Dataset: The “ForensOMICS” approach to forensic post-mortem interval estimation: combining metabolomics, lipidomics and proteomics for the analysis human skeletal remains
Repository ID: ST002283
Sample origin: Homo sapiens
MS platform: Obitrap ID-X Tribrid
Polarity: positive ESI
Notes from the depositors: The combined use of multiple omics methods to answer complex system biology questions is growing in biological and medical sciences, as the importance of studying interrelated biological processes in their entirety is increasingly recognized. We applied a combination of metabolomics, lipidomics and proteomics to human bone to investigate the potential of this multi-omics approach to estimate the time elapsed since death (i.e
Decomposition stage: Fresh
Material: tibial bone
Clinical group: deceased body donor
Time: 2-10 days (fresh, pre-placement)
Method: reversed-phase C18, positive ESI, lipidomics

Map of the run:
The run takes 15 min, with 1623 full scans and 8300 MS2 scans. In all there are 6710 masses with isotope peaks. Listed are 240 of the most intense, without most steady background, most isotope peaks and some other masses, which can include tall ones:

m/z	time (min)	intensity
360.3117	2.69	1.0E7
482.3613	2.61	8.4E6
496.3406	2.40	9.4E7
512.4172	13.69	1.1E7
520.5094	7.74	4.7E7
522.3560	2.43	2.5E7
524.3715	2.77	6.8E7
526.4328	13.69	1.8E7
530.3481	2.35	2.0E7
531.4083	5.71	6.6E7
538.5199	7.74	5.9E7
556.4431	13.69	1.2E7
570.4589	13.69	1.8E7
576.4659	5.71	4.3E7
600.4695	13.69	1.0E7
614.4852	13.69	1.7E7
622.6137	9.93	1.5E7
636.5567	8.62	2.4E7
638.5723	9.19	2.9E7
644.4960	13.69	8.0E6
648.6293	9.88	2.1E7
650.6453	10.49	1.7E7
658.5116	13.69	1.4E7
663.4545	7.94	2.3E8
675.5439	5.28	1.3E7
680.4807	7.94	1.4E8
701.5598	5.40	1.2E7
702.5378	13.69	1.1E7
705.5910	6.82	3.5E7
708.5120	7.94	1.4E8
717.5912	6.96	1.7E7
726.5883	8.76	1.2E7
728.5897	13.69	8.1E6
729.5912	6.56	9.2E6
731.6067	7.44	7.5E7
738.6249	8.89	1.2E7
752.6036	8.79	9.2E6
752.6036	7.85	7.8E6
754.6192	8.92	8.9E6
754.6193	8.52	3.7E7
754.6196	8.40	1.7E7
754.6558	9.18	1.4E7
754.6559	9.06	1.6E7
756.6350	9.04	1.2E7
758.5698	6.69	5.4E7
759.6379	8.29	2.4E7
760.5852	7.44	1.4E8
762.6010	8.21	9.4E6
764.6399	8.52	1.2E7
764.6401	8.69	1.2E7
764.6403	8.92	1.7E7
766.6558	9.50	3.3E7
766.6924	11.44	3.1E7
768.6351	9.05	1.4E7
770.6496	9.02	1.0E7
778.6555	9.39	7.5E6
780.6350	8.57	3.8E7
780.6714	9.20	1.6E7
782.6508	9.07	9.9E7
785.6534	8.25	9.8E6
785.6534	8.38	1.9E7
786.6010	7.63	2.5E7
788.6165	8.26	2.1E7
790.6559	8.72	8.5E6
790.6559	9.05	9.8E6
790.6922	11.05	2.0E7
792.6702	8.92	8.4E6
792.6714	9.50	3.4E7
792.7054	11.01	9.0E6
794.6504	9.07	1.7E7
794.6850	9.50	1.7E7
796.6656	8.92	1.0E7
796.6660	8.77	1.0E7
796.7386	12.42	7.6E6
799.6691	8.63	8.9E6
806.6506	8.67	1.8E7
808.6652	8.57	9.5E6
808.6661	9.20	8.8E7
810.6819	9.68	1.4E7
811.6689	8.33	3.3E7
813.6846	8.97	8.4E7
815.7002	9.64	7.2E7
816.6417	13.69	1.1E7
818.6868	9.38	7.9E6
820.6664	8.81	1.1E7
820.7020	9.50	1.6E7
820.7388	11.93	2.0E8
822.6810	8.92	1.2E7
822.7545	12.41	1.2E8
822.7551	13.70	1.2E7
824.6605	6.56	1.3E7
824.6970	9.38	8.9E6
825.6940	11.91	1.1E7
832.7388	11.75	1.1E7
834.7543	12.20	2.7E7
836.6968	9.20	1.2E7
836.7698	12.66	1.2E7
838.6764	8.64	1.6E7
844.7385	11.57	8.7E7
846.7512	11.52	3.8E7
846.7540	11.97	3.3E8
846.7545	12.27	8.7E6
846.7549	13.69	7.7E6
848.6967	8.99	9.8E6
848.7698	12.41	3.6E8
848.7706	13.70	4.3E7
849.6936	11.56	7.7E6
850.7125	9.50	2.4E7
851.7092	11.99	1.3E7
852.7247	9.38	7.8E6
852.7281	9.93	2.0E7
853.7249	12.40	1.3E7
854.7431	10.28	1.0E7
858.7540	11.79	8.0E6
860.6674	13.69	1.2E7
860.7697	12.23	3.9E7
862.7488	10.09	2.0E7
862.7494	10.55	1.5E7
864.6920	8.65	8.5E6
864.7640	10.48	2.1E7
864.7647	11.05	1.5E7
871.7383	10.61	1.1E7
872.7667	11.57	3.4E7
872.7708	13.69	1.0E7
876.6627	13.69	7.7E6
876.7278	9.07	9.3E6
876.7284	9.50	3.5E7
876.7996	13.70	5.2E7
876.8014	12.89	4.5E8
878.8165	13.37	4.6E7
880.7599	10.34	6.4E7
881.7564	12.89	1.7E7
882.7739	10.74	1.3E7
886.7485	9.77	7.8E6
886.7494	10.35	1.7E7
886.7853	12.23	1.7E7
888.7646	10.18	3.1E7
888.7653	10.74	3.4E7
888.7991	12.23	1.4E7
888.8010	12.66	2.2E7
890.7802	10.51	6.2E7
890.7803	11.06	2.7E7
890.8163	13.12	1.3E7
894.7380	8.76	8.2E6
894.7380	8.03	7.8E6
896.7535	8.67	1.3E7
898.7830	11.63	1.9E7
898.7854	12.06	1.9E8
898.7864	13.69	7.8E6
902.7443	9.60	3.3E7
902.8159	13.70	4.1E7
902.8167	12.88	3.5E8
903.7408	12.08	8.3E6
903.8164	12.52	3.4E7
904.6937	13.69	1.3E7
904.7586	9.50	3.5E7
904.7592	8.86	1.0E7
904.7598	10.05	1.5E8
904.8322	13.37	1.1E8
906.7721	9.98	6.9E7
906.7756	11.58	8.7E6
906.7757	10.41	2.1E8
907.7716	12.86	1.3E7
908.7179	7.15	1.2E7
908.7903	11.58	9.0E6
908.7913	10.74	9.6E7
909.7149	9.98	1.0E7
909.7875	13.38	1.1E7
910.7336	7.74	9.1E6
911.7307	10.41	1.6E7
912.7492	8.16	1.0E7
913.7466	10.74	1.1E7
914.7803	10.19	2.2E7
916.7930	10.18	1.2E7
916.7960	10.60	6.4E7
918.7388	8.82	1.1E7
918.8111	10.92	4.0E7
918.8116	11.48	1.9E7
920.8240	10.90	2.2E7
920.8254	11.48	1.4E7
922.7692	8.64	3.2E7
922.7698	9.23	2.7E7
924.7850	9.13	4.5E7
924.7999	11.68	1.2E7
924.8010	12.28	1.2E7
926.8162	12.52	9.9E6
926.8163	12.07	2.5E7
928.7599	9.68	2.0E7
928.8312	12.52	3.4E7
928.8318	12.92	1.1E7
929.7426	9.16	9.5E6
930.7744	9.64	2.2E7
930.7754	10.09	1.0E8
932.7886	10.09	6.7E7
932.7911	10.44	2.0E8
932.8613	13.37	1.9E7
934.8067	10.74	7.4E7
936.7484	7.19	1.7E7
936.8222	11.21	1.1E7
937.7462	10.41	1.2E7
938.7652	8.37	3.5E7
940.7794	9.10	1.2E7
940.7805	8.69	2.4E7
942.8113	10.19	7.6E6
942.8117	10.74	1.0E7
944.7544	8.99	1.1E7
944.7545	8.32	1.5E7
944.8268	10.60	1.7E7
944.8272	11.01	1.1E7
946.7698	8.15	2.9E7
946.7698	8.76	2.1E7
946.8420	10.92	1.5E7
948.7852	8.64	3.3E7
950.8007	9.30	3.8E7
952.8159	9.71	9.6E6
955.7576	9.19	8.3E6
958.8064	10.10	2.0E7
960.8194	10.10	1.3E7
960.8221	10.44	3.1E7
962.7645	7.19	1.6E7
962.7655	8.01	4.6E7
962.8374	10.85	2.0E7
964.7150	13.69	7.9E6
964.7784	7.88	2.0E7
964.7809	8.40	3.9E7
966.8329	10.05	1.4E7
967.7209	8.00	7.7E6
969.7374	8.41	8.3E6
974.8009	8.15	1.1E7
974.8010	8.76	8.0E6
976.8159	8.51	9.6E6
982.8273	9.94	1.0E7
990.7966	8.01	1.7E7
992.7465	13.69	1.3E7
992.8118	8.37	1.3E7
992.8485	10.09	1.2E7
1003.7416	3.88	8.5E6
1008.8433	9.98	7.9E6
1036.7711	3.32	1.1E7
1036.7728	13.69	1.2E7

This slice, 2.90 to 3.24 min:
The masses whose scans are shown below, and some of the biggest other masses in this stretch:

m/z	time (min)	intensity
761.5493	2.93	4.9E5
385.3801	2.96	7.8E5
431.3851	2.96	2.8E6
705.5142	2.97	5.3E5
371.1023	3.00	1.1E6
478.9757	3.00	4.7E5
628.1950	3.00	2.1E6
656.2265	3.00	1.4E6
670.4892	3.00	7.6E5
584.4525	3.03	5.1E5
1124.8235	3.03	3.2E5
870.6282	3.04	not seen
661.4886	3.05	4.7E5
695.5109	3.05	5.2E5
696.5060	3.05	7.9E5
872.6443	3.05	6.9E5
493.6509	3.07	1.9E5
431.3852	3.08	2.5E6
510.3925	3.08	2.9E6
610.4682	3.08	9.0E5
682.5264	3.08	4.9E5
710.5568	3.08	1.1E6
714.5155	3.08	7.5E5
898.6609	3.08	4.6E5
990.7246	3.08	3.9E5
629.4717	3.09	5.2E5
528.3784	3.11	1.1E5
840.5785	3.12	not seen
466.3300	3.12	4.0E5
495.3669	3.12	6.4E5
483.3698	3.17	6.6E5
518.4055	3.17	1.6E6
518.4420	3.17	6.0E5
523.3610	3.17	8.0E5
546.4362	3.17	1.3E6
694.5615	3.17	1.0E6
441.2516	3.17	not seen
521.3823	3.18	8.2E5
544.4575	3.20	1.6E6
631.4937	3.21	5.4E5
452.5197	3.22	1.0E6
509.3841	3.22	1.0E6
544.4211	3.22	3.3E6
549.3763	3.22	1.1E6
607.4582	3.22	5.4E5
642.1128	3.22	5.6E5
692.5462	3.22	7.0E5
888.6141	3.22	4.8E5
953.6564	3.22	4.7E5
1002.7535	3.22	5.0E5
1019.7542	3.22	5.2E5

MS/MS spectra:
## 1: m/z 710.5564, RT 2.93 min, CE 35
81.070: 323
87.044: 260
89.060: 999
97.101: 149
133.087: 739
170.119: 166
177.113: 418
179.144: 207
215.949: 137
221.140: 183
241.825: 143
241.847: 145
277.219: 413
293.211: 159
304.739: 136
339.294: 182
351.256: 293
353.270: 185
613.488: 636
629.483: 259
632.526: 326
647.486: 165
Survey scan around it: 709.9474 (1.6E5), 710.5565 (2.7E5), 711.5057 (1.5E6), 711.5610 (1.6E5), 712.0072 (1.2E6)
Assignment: Ion formula probably C41H76NO8+. This scan alone may not settle the call. Confidence 0.70. The spectrum may be mixed.
Fragment ions: 81.070 C6H9+ | 87.044 C4H7O2+ | 97.101 C7H13+ | 179.144 C12H19O+ | 293.211 C18H29O3+ | 339.294 C24H37N+• | 351.256 C24H33NO+• | 353.270 C21H37O4+ | 632.526 C39H70NO5+ loss of C2H6O3 | 647.486 C39H67O7+

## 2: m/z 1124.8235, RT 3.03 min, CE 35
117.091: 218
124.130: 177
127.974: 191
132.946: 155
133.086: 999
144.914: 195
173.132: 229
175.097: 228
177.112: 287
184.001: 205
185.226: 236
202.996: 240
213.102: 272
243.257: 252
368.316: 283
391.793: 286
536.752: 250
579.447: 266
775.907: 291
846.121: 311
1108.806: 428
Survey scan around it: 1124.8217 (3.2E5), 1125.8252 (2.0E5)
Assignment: Ion formula probably C56H118NO20+. This scan alone may not settle the call. Confidence 0.88.
Fragment ions: 117.091 C6H13O2+ | 127.974 C4O5+• | 173.132 C13H17+ | 175.097 C8H15O4+ | 177.112 C8H17O4+ | 184.001 C7H4O6+• | 185.226 C13H29+ | 368.316 C22H42NO3+

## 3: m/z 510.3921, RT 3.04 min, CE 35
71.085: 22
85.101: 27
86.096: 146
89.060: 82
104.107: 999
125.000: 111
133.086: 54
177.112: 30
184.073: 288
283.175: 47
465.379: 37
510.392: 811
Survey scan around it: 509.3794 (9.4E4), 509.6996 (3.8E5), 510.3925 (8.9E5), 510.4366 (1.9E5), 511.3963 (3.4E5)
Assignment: Likely the lipid LPC O-18:0 (C26H56NO6P, [M+H]+). Confidence 0.75.
Fragment ions: 86.096 C5H12N+ | 104.107 C5H14NO+ | 125.000 C2H6O4P+ | 184.073 C5H15NO4P+ | 510.392 precursor

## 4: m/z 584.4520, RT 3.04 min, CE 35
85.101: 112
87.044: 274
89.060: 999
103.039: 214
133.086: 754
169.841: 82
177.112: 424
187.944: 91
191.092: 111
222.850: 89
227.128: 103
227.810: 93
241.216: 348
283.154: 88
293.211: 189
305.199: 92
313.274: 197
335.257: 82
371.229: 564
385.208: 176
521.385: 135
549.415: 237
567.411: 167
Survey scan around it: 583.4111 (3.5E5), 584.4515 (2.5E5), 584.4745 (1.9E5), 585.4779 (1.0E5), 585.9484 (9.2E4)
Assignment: Ion formula probably C33H62NO7+. The call may need more than this one scan. Confidence 0.66.
Fragment ions: 85.101 C6H13+ | 87.044 C4H7O2+ | 103.039 C4H7O3+ | 191.092 C8H15O5+ | 227.128 C12H19O4+ | 241.216 C15H29O2+ | 283.154 C15H23O5+ | 293.211 C18H29O3+ | 313.274 C19H37O3+ | 335.257 C21H35O3+ | 371.229 C19H33NO6+• | 521.385 C31H53O6+ | 549.415 C33H57O6+ loss of H2O + NH3

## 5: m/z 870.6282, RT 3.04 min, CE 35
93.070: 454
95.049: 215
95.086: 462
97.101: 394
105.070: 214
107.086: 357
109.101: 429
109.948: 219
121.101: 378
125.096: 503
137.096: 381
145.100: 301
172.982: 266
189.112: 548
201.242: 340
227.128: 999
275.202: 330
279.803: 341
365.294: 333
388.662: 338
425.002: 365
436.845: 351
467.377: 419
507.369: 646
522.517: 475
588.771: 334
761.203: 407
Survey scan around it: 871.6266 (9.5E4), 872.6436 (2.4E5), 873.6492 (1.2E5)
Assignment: Small ions: 145.100 C11H13+, 109.101 C8H13+, 107.086 C8H11+, 105.070 C8H9+, 97.101 C7H13+, 95.086 C7H11+, 93.070 C7H9+. No formula scored well. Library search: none.

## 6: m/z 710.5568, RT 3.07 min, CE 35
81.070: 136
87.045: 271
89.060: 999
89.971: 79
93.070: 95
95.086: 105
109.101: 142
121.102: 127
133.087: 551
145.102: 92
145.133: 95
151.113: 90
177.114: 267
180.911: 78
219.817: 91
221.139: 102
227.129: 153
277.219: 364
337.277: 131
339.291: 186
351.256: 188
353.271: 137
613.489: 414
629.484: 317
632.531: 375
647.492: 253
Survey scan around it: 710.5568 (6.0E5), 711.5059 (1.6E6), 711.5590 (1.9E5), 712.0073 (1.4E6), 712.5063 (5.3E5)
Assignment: Ion formula probably C41H76NO8+. This scan alone may not settle the call. Confidence 0.70.
Fragment ions: 81.070 C6H9+ | 87.045 C4H7O2+ | 93.070 C7H9+ | 95.086 C7H11+ | 109.101 C8H13+ | 227.129 C15H17NO+• | 337.277 C24H35N+• | 351.256 C24H33NO+• | 353.271 C24H35NO+•

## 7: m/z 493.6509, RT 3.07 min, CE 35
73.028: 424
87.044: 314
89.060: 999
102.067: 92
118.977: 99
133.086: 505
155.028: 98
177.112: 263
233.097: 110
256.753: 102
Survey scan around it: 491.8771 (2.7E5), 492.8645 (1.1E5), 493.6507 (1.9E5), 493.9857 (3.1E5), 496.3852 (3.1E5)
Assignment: Small ions: 89.060 C4H9O2+, 87.044 C4H7O2+, 73.028 C3H5O2+. Commonly read as 89.060 (polyethylene glycol unit), though other structures fit. No formula scored well. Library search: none. The spectrum may be mixed.

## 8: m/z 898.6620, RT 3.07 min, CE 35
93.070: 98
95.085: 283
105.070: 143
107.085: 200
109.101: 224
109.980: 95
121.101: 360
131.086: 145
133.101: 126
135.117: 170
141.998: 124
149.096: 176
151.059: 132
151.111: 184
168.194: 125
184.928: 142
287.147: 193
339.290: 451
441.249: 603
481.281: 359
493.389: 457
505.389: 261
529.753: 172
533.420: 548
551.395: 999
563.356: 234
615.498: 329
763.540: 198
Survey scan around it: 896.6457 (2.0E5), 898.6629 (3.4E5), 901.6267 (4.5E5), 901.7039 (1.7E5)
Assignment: Small ions: 135.117 C10H15+, 131.086 C10H11+, 109.101 C8H13+, 107.085 C8H11+, 105.070 C8H9+, 95.085 C7H11+, 93.070 C7H9+. No formula scored well. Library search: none.

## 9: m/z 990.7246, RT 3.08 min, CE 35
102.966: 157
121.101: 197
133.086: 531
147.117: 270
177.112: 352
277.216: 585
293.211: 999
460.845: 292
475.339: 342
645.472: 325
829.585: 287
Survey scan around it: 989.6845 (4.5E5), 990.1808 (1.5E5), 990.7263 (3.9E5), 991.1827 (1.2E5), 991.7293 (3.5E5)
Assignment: Small ions: 147.117 C11H15+. No formula scored well. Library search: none.

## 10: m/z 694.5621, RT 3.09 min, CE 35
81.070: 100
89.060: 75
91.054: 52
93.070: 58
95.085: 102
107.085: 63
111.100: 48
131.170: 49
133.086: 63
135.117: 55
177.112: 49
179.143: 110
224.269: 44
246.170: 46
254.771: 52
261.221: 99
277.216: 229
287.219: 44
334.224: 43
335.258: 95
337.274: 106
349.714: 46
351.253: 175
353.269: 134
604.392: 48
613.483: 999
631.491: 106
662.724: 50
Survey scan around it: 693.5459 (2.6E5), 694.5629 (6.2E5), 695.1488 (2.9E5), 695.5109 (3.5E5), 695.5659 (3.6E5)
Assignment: Ion formula probably C41H76NO7+. Confidence 0.62.
Fragment ions: 81.070 C6H9+ | 91.054 C7H7+ | 93.070 C7H9+ | 95.085 C7H11+ | 107.085 C8H11+ | 135.117 C10H15+ | 179.143 C12H19O+ | 246.170 C12H24NO4+ | 261.221 C18H29O+ | 277.216 C18H29O2+ | 335.258 C21H35O3+ | 337.274 C21H37O3+ | 351.253 C21H35O4+ | 353.269 C21H37O4+ | 613.483 C39H65O5+ | 631.491 C39H67O6+

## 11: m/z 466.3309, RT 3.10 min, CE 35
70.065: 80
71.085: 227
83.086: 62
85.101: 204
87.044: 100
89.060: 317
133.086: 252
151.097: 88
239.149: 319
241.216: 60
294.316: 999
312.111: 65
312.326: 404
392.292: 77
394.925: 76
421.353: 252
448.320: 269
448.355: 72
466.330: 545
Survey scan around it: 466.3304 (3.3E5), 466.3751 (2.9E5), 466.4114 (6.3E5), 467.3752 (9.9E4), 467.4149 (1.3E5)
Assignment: Likely the lipid LPE O-18:1 (C23H48NO6P, [M+H]+). This scan alone may not settle the call. Confidence 0.72. The spectrum may be mixed.
Fragment ions: 70.065 C4H8N+ | 71.085 C5H11+ | 83.086 C6H11+ | 85.101 C6H13+ | 87.044 C4H7O2+ | 241.216 C15H29O2+ | 294.316 C20H40N+ | 312.326 C20H42NO+ | 392.292 C20H43NO4P+ loss of C3H6O2 | 448.320 C23H47NO5P+ loss of H2O | 466.330 precursor

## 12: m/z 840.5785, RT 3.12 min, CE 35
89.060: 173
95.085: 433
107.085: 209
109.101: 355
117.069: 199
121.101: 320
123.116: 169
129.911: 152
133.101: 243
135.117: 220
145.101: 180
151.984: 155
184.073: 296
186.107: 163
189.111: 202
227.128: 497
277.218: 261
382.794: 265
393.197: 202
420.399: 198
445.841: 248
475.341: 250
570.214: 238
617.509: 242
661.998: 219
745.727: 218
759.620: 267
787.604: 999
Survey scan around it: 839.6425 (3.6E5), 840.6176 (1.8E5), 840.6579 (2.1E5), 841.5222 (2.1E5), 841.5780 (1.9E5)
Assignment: Small ions: 145.101 C11H13+, 135.117 C10H15+, 123.116 C9H15+, 117.069 C9H9+, 109.101 C8H13+, 107.085 C8H11+, 95.085 C7H11+, 89.060 C4H9O2+. Commonly read as 89.060 (polyethylene glycol unit), though other structures fit. No formula scored well. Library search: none.

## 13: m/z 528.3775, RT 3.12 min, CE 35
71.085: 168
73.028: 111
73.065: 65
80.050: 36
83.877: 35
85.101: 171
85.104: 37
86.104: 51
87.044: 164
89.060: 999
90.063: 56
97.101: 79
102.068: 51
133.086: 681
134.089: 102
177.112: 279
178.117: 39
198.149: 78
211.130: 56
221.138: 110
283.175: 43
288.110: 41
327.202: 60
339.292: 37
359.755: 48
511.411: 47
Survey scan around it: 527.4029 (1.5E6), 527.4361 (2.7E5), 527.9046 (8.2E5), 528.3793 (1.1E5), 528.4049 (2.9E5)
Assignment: Small ions: 97.101 C7H13+, 89.060 C4H9O2+, 87.044 C4H7O2+, 85.101 C6H13+, 73.028 C3H5O2+, 71.085 C5H11+. Commonly read as 89.060 (polyethylene glycol unit), though other structures fit. No formula scored well. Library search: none. The spectrum may be mixed.

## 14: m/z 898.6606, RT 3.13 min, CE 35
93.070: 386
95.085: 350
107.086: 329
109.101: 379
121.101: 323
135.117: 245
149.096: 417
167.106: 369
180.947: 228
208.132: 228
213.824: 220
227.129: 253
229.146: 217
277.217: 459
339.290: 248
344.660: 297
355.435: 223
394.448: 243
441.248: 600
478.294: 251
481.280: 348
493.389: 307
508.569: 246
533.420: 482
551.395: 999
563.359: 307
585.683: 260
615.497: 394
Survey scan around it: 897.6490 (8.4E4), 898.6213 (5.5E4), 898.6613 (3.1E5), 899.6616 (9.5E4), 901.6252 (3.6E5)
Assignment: Small ions: 135.117 C10H15+, 109.101 C8H13+, 107.086 C8H11+, 95.085 C7H11+, 93.070 C7H9+. No formula scored well. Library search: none.

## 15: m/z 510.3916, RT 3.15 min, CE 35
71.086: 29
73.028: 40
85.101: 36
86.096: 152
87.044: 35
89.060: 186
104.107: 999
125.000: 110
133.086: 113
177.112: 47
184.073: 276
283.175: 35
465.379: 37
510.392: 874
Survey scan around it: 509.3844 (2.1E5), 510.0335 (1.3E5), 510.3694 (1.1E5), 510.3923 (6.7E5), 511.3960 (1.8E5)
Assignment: Ion C26H57NO6P+, likely [M+H]+ of C26H56NO6P; structure open. Confidence 0.93. Likely class: Glycerophospholipids.
Fragment ions: 86.096 C5H12N+ | 104.107 C5H14NO+ | 125.000 C2H6O4P+ | 184.073 C5H15NO4P+ | 510.392 precursor

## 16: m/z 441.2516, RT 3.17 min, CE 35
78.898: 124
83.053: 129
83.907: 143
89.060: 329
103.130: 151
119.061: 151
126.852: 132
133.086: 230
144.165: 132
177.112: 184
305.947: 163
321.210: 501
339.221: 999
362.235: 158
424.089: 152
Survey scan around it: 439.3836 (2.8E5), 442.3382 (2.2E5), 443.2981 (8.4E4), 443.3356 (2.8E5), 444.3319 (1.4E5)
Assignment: Small ions: 119.061 C7H7N2+, 89.060 C4H9O2+. Commonly read as 89.060 (polyethylene glycol unit), though other structures fit. No formula scored well. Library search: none.

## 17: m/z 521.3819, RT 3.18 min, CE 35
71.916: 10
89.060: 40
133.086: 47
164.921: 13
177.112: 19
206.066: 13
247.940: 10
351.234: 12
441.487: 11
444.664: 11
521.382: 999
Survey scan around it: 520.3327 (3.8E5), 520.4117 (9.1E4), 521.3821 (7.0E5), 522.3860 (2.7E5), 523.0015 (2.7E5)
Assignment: Ion formula probably C29H54NaO6+. This ion alone may not settle the call. Confidence 0.75.

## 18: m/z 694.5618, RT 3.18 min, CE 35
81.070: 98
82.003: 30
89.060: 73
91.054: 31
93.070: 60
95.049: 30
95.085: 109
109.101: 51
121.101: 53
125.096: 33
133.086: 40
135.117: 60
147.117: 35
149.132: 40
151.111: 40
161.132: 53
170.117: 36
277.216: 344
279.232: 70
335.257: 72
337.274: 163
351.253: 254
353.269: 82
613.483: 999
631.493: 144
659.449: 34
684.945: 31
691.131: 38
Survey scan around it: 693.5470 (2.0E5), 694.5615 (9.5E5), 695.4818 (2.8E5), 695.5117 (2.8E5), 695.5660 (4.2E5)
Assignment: Ion formula probably C41H76NO7+. Confidence 0.62.
Fragment ions: 81.070 C6H9+ | 93.070 C7H9+ | 95.085 C7H11+ | 109.101 C8H13+ | 135.117 C10H15+ | 161.132 C12H17+ | 277.216 C18H29O2+ | 279.232 C18H31O2+ | 335.257 C21H35O3+ | 337.274 C21H37O3+ | 351.253 C21H35O4+ | 353.269 C21H37O4+ | 613.483 C39H65O5+ | 631.493 C39H67O6+

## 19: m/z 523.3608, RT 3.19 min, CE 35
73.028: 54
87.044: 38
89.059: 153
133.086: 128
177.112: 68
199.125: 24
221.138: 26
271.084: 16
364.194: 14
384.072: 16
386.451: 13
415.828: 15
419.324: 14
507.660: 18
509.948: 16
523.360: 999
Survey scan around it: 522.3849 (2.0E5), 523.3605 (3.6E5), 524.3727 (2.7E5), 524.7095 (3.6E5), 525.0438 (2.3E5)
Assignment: Ion formula probably C28H52NaO7+.
Fragment ions: 73.028 C3H5O2+ | 87.044 C4H7O2+ | 523.360 precursor

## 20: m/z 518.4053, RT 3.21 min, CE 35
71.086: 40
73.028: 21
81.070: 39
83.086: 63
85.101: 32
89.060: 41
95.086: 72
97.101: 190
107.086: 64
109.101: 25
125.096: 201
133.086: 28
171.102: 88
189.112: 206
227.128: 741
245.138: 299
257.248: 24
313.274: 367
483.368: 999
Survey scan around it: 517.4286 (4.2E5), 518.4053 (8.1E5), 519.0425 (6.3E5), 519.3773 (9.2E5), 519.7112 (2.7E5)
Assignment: Ion formula probably C28H56NO7+. The spectrum may be mixed.
Fragment ions: 71.086 C5H11+ | 83.086 C6H11+ | 95.086 C7H11+ | 97.101 C7H13+ | 107.086 C8H11+ | 125.096 C8H13O+ | 171.102 C9H15O3+ | 189.112 C9H17O4+ | 227.128 C12H19O4+ | 245.138 C12H21O5+ | 313.274 C19H37O3+ | 483.368 C28H51O6+ loss of H2O + NH3

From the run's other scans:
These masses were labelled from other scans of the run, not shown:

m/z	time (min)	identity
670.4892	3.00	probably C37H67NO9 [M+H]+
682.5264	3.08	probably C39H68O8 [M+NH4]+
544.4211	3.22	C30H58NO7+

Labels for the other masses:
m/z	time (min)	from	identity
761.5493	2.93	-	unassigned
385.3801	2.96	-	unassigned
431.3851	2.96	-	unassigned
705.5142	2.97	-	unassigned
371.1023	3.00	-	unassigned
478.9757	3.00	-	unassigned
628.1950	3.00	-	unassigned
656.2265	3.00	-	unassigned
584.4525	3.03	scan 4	tentatively C33H62NO7+
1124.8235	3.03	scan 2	tentatively C56H118NO20+
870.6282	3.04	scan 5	unassigned
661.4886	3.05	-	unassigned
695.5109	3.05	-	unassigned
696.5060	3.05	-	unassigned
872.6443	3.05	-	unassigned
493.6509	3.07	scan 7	unassigned
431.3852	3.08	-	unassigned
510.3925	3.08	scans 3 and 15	likely LPC O-18:0, C26H56NO6P [M+H]+
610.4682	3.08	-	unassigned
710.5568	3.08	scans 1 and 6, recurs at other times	tentatively C41H76NO8+ (the spectrum may be mixed) (perhaps background, or a peak's tail)
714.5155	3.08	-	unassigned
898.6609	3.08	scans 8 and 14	unassigned
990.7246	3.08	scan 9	unassigned
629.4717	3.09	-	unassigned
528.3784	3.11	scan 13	unassigned
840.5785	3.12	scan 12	unassigned
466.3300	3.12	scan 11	likely LPE O-18:1, C23H48NO6P [M+H]+ (the spectrum may be mixed)
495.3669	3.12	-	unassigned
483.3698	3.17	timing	probably [M+H-H2O]+ of the molecule that gives 518.4055 (tentatively C28H52O7)
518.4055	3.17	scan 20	tentatively C28H56NO7+ (the spectrum may be mixed), which with 523.3610 and 483.3698 fits [M+NH4]+ of C28H52O7
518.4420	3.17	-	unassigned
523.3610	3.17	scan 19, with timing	probably [M+Na]+ of the molecule that gives 518.4055 (tentatively C28H52O7)
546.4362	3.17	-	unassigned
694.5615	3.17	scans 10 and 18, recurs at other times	tentatively C41H76NO7+ (perhaps background, or a peak's tail)
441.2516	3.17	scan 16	unassigned
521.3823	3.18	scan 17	tentatively C29H54NaO6+
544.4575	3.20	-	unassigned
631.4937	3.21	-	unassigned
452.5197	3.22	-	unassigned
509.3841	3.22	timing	probably [M+H-H2O]+ of the molecule that gives 544.4211 (C30H54O7)
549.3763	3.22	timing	probably [M+Na]+ of the molecule that gives 544.4211 (C30H54O7)
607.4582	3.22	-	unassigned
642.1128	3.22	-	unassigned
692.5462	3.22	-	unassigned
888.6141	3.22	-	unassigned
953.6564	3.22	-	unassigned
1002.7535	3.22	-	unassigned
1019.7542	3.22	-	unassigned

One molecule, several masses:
- At 3.17 min, 3 masses probably come from one molecule, C28H52O7: 518.4055 [M+NH4]+, 523.3610 [M+Na]+ and 483.3698 [M+H-H2O]+.
- At 3.22 min, 3 masses probably come from one molecule, C30H54O7: 544.4211 [M+NH4]+, 549.3763 [M+Na]+ and 509.3841 [M+H-H2O]+.